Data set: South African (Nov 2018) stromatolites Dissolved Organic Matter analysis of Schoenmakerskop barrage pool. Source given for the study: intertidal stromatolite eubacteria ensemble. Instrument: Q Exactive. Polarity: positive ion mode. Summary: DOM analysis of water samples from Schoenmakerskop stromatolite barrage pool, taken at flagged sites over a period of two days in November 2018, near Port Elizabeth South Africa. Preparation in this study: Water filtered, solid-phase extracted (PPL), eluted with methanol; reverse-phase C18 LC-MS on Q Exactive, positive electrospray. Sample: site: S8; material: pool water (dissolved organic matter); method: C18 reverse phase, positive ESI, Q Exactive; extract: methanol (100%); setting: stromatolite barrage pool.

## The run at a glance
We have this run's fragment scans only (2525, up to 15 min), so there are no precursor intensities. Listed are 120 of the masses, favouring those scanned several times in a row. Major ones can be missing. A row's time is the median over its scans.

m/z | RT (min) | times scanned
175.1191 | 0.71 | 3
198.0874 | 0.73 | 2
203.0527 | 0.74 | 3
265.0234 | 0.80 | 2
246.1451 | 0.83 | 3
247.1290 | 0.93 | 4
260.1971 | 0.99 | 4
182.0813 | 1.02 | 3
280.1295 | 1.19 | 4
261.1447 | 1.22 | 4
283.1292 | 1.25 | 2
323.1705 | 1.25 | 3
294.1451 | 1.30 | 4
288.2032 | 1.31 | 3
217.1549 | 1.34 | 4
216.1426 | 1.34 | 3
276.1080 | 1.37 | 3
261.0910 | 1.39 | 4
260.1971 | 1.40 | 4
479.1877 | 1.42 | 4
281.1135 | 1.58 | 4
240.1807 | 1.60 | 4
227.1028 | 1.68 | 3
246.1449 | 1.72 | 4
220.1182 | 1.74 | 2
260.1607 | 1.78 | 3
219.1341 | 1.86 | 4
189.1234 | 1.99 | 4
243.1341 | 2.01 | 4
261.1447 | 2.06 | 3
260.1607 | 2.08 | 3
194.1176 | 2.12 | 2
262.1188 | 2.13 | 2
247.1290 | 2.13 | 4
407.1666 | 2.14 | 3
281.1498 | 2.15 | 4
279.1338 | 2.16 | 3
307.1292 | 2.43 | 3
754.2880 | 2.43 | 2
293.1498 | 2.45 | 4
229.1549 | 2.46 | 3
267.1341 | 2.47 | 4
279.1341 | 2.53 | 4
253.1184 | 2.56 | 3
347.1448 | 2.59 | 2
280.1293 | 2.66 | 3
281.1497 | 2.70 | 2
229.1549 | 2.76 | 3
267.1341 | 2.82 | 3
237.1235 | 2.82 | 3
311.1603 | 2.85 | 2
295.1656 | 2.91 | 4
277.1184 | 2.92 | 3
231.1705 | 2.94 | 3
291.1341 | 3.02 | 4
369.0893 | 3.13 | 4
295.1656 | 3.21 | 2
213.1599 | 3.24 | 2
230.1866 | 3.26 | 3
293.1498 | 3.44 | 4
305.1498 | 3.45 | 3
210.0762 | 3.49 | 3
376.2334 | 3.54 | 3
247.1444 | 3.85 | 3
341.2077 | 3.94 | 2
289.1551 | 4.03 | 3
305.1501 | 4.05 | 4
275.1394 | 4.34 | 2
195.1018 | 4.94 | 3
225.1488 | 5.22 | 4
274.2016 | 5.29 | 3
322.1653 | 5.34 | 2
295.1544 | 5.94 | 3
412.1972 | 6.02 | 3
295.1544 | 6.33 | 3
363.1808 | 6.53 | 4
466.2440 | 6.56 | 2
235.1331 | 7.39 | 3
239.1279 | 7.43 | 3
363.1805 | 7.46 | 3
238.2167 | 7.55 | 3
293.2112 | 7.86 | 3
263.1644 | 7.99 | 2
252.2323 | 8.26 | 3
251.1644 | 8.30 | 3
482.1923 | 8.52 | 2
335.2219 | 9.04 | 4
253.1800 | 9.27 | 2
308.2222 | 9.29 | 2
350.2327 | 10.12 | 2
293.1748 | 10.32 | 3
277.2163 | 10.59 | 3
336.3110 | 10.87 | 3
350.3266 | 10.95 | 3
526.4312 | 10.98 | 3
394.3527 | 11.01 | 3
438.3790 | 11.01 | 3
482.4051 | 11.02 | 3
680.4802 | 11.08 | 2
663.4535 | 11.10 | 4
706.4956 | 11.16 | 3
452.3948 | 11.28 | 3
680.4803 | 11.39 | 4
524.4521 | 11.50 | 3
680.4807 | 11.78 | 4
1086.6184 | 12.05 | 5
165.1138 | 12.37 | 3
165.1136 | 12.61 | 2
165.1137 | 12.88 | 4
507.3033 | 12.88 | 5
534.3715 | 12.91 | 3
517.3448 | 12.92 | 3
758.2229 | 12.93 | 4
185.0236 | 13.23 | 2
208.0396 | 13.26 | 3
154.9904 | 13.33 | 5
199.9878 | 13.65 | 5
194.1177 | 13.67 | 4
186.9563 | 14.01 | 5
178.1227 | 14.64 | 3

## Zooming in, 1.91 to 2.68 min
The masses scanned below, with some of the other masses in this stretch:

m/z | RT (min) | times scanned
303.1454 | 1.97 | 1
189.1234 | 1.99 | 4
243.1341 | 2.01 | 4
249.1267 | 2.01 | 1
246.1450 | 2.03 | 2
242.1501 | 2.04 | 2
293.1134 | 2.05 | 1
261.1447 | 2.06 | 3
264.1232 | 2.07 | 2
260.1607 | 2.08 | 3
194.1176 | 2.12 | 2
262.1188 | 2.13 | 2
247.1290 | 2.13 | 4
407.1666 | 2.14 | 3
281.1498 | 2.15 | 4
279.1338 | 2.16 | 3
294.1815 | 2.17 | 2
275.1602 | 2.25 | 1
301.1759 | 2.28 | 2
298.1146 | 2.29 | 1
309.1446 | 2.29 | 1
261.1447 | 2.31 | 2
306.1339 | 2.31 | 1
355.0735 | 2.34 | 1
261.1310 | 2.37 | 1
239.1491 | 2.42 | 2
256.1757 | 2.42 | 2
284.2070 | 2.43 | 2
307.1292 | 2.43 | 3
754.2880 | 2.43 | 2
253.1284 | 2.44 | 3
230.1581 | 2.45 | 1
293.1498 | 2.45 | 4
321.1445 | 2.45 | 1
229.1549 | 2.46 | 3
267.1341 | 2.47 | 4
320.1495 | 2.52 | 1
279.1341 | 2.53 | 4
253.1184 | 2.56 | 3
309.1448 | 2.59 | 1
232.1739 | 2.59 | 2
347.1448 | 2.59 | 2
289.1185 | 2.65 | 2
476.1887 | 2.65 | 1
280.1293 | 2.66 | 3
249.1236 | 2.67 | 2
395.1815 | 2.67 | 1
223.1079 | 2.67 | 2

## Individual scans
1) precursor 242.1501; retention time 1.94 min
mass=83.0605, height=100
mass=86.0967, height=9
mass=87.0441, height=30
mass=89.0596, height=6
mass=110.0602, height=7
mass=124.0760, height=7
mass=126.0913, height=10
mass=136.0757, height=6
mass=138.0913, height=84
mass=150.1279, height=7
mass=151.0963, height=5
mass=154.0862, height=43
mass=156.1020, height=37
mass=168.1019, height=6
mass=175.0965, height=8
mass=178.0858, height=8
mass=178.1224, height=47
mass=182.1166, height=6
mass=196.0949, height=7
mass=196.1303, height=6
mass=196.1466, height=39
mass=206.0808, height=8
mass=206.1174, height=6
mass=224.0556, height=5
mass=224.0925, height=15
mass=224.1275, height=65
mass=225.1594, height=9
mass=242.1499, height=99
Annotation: Best ion formula, uncertain: C11H20N3O3+. Estimated probability 0.65.
Peak assignments:
  242.1499 = precursor
  182.1166 = C10H16NO2+ (loss of CH4N2O)
  178.0858 = C10H12NO2+
  168.1019 = C9H14NO2+ (loss of C2H6N2O)
  156.1020 = C8H14NO2+ (loss of C3H6N2O)
  154.0862 = C8H12NO2+ (loss of C3H8N2O)
  150.1279 = C10H16N+ (loss of CH4N2O3)
  138.0913 = C8H12NO+
  136.0757 = C8H10NO+
  126.0913 = C7H12NO+
  124.0760 = C7H10NO+
  110.0602 = C6H8NO+
  87.0441 = C4H7O2+
  86.0967 = C5H12N+
  83.0605 = C4H7N2+

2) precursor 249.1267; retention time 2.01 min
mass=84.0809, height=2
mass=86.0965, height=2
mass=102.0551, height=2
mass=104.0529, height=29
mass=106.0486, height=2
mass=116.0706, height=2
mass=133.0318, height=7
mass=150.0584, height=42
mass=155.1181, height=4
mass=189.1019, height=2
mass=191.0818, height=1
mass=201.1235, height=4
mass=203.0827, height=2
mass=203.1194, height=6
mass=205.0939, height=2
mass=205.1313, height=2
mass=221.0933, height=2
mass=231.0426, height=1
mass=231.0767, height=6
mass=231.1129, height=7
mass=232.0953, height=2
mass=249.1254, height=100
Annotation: C10H21N2O3S+; most likely C10H20N2O3S as [M+H]+. No structure assigned. Estimated probability 0.99. Likely class: Carboxylic acids and derivatives.
Peak assignments:
  249.1254 = precursor
  201.1235 = C9H17N2O3+ (loss of CH4S)
  155.1181 = C8H15N2O+ (loss of C2H6O2S)
  150.0584 = C5H12NO2S+ (loss of C5H9NO)
  133.0318 = C5H9O2S+
  116.0706 = C5H10NO2+
  104.0529 = C4H10NS+
  86.0965 = C5H12N+

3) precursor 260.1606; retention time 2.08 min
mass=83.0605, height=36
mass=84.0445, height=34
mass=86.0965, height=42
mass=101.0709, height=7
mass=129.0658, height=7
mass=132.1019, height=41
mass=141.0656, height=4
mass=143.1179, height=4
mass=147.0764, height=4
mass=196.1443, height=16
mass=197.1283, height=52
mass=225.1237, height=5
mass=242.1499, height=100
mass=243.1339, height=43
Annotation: C11H22N3O4+; most likely C11H21N3O4 as [M+H]+. No structure assigned. Estimated probability 0.99. Likely class: Carboxylic acids and derivatives.
Peak assignments:
  243.1339 = C11H19N2O4+ (loss of NH3)
  242.1499 = C11H20N3O3+ (loss of H2O)
  225.1237 = C11H17N2O3+ (loss of H2O + NH3)
  197.1283 = C10H17N2O2+ (loss of CH5NO2)
  196.1443 = C10H18N3O+ (loss of CH2O2 + H2O)
  147.0764 = C5H11N2O3+
  141.0656 = C6H9N2O2+
  132.1019 = C6H14NO2+
  129.0658 = C5H9N2O2+
  101.0709 = C4H9N2O+
  86.0965 = C5H12N+
  84.0445 = C4H6NO+
  83.0605 = C4H7N2+
Candidates for C11H21N3O4 [M+H]+, with the chance of each:
  10% Gln-Ile, CCC(C)C(NC(=O)C(N)CCC(N)=O)C(=O)O
  6% Gln-Leu, CC(C)CC(NC(=O)C(N)CCC(N)=O)C(=O)O
  84% something else

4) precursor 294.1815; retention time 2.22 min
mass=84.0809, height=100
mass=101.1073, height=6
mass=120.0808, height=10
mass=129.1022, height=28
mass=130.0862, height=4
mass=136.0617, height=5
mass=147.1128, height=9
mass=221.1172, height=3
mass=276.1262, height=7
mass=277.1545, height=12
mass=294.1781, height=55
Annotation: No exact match. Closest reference: a known compound, NCCCCC(NC(=O)Cc1ccccc1)C(=O)O ([M+H]+ 265.1547), shifted by +29.0265 (+CH3N). (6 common, 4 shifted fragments) Likely C15H23N3O3, observed as [M+H]+. The scaffold is a hypothesis.
Peak assignments:
  294.1781 = precursor
  277.1545 = C15H21N2O3+ (loss of NH3)
  147.1128 = C6H15N2O2+
  130.0862 = C6H12NO2+
  129.1022 = C6H13N2O+
  120.0808 = C8H10N+
  101.1073 = C5H13N2+
  84.0809 = C5H10N+

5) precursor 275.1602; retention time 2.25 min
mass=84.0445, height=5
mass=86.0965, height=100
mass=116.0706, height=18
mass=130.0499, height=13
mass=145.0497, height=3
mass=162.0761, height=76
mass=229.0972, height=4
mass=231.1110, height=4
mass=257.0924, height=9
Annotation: C12H23N2O5+; most likely C12H22N2O5 as [M+H]+. No structure assigned. Estimated probability 0.99. Likely class: Carboxylic acids and derivatives.
Peak assignments:
  162.0761 = C6H12NO4+
  130.0499 = C5H8NO3+
  116.0706 = C5H10NO2+
  86.0965 = C5H12N+
  84.0445 = C4H6NO+

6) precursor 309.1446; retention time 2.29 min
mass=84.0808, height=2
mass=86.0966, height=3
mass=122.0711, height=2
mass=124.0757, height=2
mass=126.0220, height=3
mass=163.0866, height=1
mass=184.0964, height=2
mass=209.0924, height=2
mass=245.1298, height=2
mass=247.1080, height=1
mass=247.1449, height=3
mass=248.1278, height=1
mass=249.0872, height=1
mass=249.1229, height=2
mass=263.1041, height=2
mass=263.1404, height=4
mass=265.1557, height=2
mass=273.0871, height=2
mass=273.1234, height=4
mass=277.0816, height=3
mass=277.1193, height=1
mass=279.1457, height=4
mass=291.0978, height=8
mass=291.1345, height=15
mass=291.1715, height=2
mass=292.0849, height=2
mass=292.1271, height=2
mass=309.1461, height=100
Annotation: C15H21N2O5+; most likely C15H20N2O5 as [M+H]+. No structure assigned. A better scan would help confirm this. Estimated probability 0.76.
Peak assignments:
  309.1461 = precursor
  291.1345 = C15H19N2O4+ (loss of H2O)
  273.1234 = C15H17N2O3+ (loss of 2 H2O)
  249.1229 = C13H17N2O3+ (loss of C2H4O2)
  249.0872 = C12H13N2O4+ (loss of C3H8O)
  248.1278 = C14H18NO3+ (loss of CH3NO2)
  247.1449 = C14H19N2O2+ (loss of CH2O3)
  247.1080 = C13H15N2O3+ (loss of C2H6O2)
  209.0924 = C10H13N2O3+
  184.0964 = C9H14NO3+
  163.0866 = C9H11N2O+
  124.0757 = C7H10NO+
  86.0966 = C5H12N+
  84.0808 = C5H10N+

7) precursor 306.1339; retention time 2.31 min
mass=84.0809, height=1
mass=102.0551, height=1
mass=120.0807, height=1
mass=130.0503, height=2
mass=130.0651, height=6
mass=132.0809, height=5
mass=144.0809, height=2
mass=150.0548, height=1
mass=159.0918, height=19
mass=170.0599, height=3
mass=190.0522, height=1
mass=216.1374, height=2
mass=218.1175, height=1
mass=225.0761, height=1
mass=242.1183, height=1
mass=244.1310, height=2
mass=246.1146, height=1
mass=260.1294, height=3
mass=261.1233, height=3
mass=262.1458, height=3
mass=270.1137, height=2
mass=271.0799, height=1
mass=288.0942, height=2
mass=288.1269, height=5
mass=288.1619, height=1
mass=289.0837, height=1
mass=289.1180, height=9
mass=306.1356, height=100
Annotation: Precursor loses C6H10O5 to 144.0809. Small ions: 159.0918 C10H11N2+, 144.0809 C10H10N+, 132.0809 C9H10N+, 130.0651 C9H8N+, 130.0503 C5H8NO3+, 120.0807 C8H10N+, 102.0551 C4H8NO2+, 84.0809 C5H10N+. Often a marker: 159.0918 (tryptophan immonium), 130.0651 (indole methylene); isomers are possible.

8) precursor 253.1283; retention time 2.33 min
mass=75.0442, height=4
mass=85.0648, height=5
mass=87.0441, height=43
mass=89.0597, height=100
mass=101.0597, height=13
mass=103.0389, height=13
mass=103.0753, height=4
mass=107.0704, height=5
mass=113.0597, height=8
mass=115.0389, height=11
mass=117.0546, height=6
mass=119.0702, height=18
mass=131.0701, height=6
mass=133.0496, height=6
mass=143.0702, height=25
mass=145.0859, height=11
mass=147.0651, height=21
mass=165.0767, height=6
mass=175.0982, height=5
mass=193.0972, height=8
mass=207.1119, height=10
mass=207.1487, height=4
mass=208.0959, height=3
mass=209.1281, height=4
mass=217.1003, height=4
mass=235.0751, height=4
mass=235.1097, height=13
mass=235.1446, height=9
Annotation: Ion formula C10H21O7+; adduct and structure open. Estimated probability 0.99.
Peak assignments:
  165.0767 = C6H13O5+ (loss of C4H8O2)
  147.0651 = C6H11O4+
  145.0859 = C7H13O3+
  143.0702 = C7H11O3+
  133.0496 = C5H9O4+
  131.0701 = C6H11O3+
  119.0702 = C5H11O3+
  117.0546 = C5H9O3+
  115.0389 = C5H7O3+
  113.0597 = C6H9O2+
  107.0704 = C4H11O3+
  103.0389 = C4H7O3+
  101.0597 = C5H9O2+
  89.0597 = C4H9O2+
  87.0441 = C4H7O2+
  85.0648 = C5H9O+
  75.0442 = C3H7O2+

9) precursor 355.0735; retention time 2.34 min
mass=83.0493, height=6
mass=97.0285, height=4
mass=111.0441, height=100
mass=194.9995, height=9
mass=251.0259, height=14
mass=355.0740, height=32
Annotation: Formula candidates: C19H16O5P+ 0.73; C20H16ClO4+ 0.11. Assuming C19H16O5P+: assigned product ions: 111.0441 C6H7O2+, 97.0285 C5H5O2+, 83.0493 C5H7O+.

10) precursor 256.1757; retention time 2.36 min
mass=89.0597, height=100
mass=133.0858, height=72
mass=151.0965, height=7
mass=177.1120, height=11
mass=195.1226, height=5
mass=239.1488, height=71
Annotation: C10H22O6, seen as [M+NH4]+; assigned to pentaethylene glycol, OCCOCCOCCOCCOCCO. Estimated probability 0.91. Likely class: Organooxygen compounds.
Peak assignments:
  239.1488 = C10H23O6+ (loss of NH3)
  195.1226 = C8H19O5+ (piece *OCCOCCOCCOCCO)
  177.1120 = C8H17O4+ (piece *CCOCCOCCOCCO)
  151.0965 = C6H15O4+ (piece *OCCOCCOCCO)
  89.0597 = C4H9O2+ (piece *CCOCCO)
Candidates for C10H22O6 [M+NH4]+, with the chance of each:
  91% pentaethylene glycol, OCCOCCOCCOCCOCCO
  9% something else

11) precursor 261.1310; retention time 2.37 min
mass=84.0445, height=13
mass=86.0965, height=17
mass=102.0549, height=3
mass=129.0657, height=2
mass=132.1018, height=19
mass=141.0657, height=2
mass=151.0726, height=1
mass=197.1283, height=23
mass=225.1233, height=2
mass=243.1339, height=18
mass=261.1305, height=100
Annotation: Elutes with scan 10, and together they fit one molecule, C10H22O6, as [M+NH4]+ there and [M+Na]+ here. Going by this scan only: Small ions: 141.0657 C6H9N2O2+, 132.1018 C6H14NO2+, 129.0657 C5H9N2O2+, 102.0549 C4H8NO2+, 86.0965 C5H12N+, 84.0445 C4H6NO+. Often a marker: 86.0965 (leucine or isoleucine immonium), 84.0445 (glutamate or glutamine fragment); isomers are possible.

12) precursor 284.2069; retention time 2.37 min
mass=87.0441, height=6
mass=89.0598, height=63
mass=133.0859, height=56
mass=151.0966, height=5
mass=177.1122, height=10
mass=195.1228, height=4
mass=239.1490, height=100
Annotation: [M+NH4]+ of C12H26O6; best candidate, uncertain: 3,6,9,12,15-Pentaoxaheptadecan-1-ol, CCOCCOCCOCCOCCOCCO. Estimated probability 0.55.
Peak assignments:
  239.1490 = C10H23O6+ (loss of C2H7N)
  195.1228 = C8H19O5+ (loss of C4H11NO)
  151.0966 = C6H15O4+
  89.0598 = C4H9O2+
  87.0441 = C4H7O2+
Candidates for C12H26O6 [M+NH4]+, with the chance of each:
  55% 3,6,9,12,15-Pentaoxaheptadecan-1-ol, CCOCCOCCOCCOCCOCCO
  45% something else

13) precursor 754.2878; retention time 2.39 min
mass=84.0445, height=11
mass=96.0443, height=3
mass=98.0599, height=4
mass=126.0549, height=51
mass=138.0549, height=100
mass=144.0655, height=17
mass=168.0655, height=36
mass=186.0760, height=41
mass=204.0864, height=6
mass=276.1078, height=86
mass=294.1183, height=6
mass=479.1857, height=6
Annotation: Tentatively CC(=O)NC1C(OC2C(CO)OC(O)C(NC(C)=O)C2OC(C)C(=O)O)OC(CO)C(OC2OC(CO)C(O)C(OC(C)C(=O)O)C2NC(C)=O)C1O or a related isomer (C30H49N3O20, [M+H-H2O]+). Estimated probability 0.52. Likely class: Organooxygen compounds.
Peak assignments:
  479.1857 = C19H31N2O12+
  294.1183 = C11H20NO8+
  276.1078 = C11H18NO7+
  204.0864 = C8H14NO5+
  186.0760 = C8H12NO4+
  168.0655 = C8H10NO3+
  144.0655 = C6H10NO3+
  138.0549 = C7H8NO2+
  126.0549 = C6H8NO2+
  84.0445 = C4H6NO+
Candidates for C30H49N3O20 [M+H-H2O]+, with the chance of each:
  23% CC(=O)NC1C(OC2C(CO)OC(O)C(NC(C)=O)C2OC(C)C(=O)O)OC(CO)C(OC2OC(CO)C(O)C(OC(C)C(=O)O)C2NC(C)=O)C1O
  77% something else

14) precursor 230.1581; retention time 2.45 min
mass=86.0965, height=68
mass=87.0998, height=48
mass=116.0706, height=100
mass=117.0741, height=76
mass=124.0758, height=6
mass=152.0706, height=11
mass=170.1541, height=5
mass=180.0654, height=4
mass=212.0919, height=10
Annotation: Tentatively H-Ile-Pro-OH, CCC(C)C(N)C(=O)N1CCCC1C(=O)O or a related isomer (C11H20N2O3, [M+H]+). Estimated probability 0.59. Likely class: Carboxylic acids and derivatives. The selected precursor is its M+1 isotope peak.

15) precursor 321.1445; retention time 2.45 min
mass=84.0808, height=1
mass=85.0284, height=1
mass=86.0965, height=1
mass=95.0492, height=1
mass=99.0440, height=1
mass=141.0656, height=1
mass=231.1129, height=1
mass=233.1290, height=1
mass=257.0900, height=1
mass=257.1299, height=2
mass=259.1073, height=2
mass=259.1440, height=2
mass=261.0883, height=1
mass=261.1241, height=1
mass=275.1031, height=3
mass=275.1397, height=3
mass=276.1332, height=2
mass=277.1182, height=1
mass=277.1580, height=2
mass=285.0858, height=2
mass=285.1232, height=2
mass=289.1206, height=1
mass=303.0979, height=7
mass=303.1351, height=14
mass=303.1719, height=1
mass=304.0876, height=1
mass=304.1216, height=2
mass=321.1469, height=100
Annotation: Precursor loses 2 H2O to 285.1232, CH2O2 to 275.1397, C2H6O to 275.1031, C2H4O2 to 261.1241. Small ions: 141.0656 C6H9N2O2+, 99.0440 C5H7O2+, 95.0492 C6H7O+, 86.0965 C5H12N+, 85.0284 C4H5O2+, 84.0808 C5H10N+.

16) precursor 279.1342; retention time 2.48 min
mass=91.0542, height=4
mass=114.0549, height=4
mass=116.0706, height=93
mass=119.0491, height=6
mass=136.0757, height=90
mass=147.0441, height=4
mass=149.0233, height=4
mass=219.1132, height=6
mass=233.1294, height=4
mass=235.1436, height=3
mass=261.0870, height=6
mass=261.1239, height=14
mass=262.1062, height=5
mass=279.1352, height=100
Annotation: Level 3: C14H18N2O4 | [M+H]+ | tyrosyl-proline or isomer | NC(Cc1ccc(O)cc1)C(=O)N1CCCC1C(=O)O.
Peak assignments:
  279.1352 = precursor
  147.0441 = C9H7O2+
  136.0757 = C8H10NO+
  119.0491 = C8H7O+
  116.0706 = C5H10NO2+
  114.0549 = C5H8NO2+
  91.0542 = C7H7+

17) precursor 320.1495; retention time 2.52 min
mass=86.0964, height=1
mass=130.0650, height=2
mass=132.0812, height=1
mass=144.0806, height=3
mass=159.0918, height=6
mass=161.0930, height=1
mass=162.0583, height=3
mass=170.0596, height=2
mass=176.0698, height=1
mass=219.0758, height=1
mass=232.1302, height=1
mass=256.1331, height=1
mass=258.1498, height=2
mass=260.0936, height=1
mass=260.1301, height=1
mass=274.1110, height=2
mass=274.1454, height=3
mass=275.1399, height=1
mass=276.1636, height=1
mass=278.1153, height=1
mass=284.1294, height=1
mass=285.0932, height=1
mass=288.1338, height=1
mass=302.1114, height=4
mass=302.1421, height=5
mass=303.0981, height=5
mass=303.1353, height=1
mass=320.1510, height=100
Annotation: Best ion formula, uncertain: C17H22NO5+. A better scan would help confirm this.

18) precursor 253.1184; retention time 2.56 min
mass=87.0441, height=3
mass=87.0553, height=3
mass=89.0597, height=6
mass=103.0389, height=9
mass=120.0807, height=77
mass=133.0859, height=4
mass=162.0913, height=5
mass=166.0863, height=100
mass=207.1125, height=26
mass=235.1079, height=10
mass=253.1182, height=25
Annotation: Ser-phe, NC(CO)C(=O)NC(Cc1ccccc1)C(=O)O or a close isomer (C12H16N2O4, [M+H]+). Estimated probability 0.91. Likely class: Carboxylic acids and derivatives.
Peak assignments:
  253.1182 = precursor
  235.1079 = C12H15N2O3+ (loss of H2O)
  207.1125 = C11H15N2O2+ (loss of CH2O2)
  166.0863 = C9H12NO2+ (loss of C3H5NO2)
  162.0913 = C10H12NO+ (loss of C2H5NO3)
  120.0807 = C8H10N+
  103.0389 = C4H7O3+
  89.0597 = C4H9O2+

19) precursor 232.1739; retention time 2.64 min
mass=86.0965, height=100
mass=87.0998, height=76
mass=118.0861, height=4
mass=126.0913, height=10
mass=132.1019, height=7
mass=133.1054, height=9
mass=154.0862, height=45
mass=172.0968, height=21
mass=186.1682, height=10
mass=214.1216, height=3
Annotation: Tentatively H-Ile-Val-OH, CCC(C)C(N)C(=O)NC(C(=O)O)C(C)C or a related isomer (C11H22N2O3, [M+H]+). Estimated probability 0.54. Likely class: Carboxylic acids and derivatives. The selected precursor is its M+1 isotope peak.

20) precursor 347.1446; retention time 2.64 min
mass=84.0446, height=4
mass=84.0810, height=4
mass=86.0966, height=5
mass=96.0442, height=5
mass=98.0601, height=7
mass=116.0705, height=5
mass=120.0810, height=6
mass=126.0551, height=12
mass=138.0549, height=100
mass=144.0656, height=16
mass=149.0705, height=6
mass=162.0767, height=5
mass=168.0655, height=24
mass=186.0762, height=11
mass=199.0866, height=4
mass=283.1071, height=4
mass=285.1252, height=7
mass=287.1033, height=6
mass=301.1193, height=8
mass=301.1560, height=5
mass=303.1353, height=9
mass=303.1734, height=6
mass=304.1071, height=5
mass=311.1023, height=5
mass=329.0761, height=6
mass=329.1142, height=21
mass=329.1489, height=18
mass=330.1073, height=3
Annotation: Likely (NAM)-A, CC(=O)NC1C(O)OC(CO)C(O)C1OC(C)C(=O)NC(C)C(=O)O or a close isomer (C14H24N2O9, [M+H-H2O]+). A better scan would help confirm this. Estimated probability 0.70.
Peak assignments:
  199.0866 = C12H11N2O+
  186.0762 = C8H12NO4+
  168.0655 = C8H10NO3+
  162.0767 = C6H12NO4+
  149.0705 = C8H9N2O+
  144.0656 = C6H10NO3+
  138.0549 = C7H8NO2+
  126.0551 = C6H8NO2+
  120.0810 = C8H10N+
  116.0705 = C5H10NO2+
  98.0601 = C5H8NO+
  96.0442 = C5H6NO+
  86.0966 = C5H12N+
Candidates for C14H24N2O9 [M+H-H2O]+, with the chance of each:
  41% (NAM)-A, CC(=O)NC1C(O)OC(CO)C(O)C1OC(C)C(=O)NC(C)C(=O)O
  59% something else

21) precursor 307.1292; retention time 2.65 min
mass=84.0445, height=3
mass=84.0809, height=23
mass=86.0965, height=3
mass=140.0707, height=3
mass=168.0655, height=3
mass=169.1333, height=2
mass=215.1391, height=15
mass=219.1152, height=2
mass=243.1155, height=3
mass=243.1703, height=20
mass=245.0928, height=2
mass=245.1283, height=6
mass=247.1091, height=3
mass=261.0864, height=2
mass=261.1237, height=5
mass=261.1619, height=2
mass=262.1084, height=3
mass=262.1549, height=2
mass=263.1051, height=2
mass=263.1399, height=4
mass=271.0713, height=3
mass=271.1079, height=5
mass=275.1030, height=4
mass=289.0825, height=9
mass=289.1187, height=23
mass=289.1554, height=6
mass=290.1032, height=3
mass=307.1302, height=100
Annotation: Best ion formula, uncertain: C15H19N2O5+. Estimated probability 0.77.
Peak assignments:
  307.1302 = precursor
  289.1187 = C15H17N2O4+ (loss of H2O)
  275.1030 = C14H15N2O4+ (loss of CH4O)
  271.1079 = C15H15N2O3+ (loss of 2 H2O)
  263.1399 = C14H19N2O3+ (loss of CO2)
  261.1237 = C14H17N2O3+ (loss of CH2O2)
  261.0864 = C13H13N2O4+ (loss of C2H6O)
  245.1283 = C14H17N2O2+ (loss of CH2O3)
  245.0928 = C13H13N2O3+ (loss of C2H6O2)
  168.0655 = C8H10NO3+
  140.0707 = C7H10NO2+
  86.0965 = C5H12N+
  84.0809 = C5H10N+
  84.0445 = C4H6NO+

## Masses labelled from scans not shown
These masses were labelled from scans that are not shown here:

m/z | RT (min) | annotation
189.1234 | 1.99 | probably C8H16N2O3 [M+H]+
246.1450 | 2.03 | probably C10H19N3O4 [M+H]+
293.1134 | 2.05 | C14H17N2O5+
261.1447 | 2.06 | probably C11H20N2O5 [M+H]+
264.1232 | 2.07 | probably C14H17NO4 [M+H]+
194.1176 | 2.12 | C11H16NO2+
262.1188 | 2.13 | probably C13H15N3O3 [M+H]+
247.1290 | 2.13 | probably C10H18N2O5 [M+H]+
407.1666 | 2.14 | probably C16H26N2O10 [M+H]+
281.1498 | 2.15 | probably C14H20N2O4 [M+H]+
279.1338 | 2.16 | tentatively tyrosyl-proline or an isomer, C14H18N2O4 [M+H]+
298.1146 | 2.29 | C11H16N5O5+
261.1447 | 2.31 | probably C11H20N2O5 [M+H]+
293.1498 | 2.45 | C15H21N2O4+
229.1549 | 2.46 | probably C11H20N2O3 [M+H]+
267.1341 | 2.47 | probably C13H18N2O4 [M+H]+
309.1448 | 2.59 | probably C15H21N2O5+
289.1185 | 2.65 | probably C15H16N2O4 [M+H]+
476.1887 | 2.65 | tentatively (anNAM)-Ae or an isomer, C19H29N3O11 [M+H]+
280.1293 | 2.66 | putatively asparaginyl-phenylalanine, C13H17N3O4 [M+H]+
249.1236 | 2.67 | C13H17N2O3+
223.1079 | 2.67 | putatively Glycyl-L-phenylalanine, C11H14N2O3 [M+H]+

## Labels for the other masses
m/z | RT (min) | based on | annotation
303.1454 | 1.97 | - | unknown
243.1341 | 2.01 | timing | probably [M+H-NH3]+ of the molecule that gives 260.1607 (C11H21N3O4)
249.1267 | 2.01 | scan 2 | probably C10H20N2O3S [M+H]+
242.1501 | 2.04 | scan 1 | tentatively C11H20N3O3+
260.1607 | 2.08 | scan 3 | probably C11H21N3O4 [M+H]+
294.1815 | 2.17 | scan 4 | probably C15H23N3O3 [M+H]+
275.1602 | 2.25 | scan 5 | probably C12H22N2O5 [M+H]+
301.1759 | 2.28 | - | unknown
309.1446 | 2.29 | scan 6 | probably C15H20N2O5 [M+H]+
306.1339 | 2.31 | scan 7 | unknown
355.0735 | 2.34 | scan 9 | unknown
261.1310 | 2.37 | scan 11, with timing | probably [M+Na]+ of the molecule that gives 256.1757 (pentaethylene glycol), usually a lab contaminant
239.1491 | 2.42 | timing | probably [M+H]+ of the molecule that gives 256.1757 (pentaethylene glycol), usually a lab contaminant
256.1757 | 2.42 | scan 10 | pentaethylene glycol, C10H22O6 [M+NH4]+, usually a lab contaminant
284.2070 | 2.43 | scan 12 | tentatively 3,6,9,12,15-Pentaoxaheptadecan-1-ol, C12H26O6 [M+NH4]+, usually a lab contaminant
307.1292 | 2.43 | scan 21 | tentatively C15H19N2O5+
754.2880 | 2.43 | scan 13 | tentatively CC(=O)NC1C(OC2C(CO)OC(O)C(NC(C)=O)C2OC(C)C(=O)O)OC(CO)C(OC2OC(CO)C(O)C(OC(C)C(=O)O)C2NC(C)=O)C1O or an isomer, C30H49N3O20 [M+H-H2O]+
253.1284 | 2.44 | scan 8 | C10H21O7+
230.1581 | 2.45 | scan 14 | perhaps an isotope peak of C11H21N2O3+
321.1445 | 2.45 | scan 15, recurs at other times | unknown (perhaps background, or a peak's tail)
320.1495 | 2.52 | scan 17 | tentatively C17H22NO5+
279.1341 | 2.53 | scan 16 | tentatively tyrosyl-proline or an isomer, C14H18N2O4 [M+H]+
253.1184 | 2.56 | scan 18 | Ser-phe or an isomer, C12H16N2O4 [M+H]+
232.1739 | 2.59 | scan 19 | perhaps an isotope peak of C11H23N2O3+
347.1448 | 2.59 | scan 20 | likely (NAM)-A or an isomer, C14H24N2O9 [M+H-H2O]+
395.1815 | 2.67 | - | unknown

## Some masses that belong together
- At 2.08 min, 2 masses probably come from one molecule, C11H21N3O4: 260.1607 [M+H]+ and 243.1341 [M+H-NH3]+.
- At 2.42 min, 3 masses probably come from one molecule, pentaethylene glycol (C10H22O6), usually a lab contaminant: 256.1757 [M+NH4]+, 239.1491 [M+H]+ and 261.1310 [M+Na]+.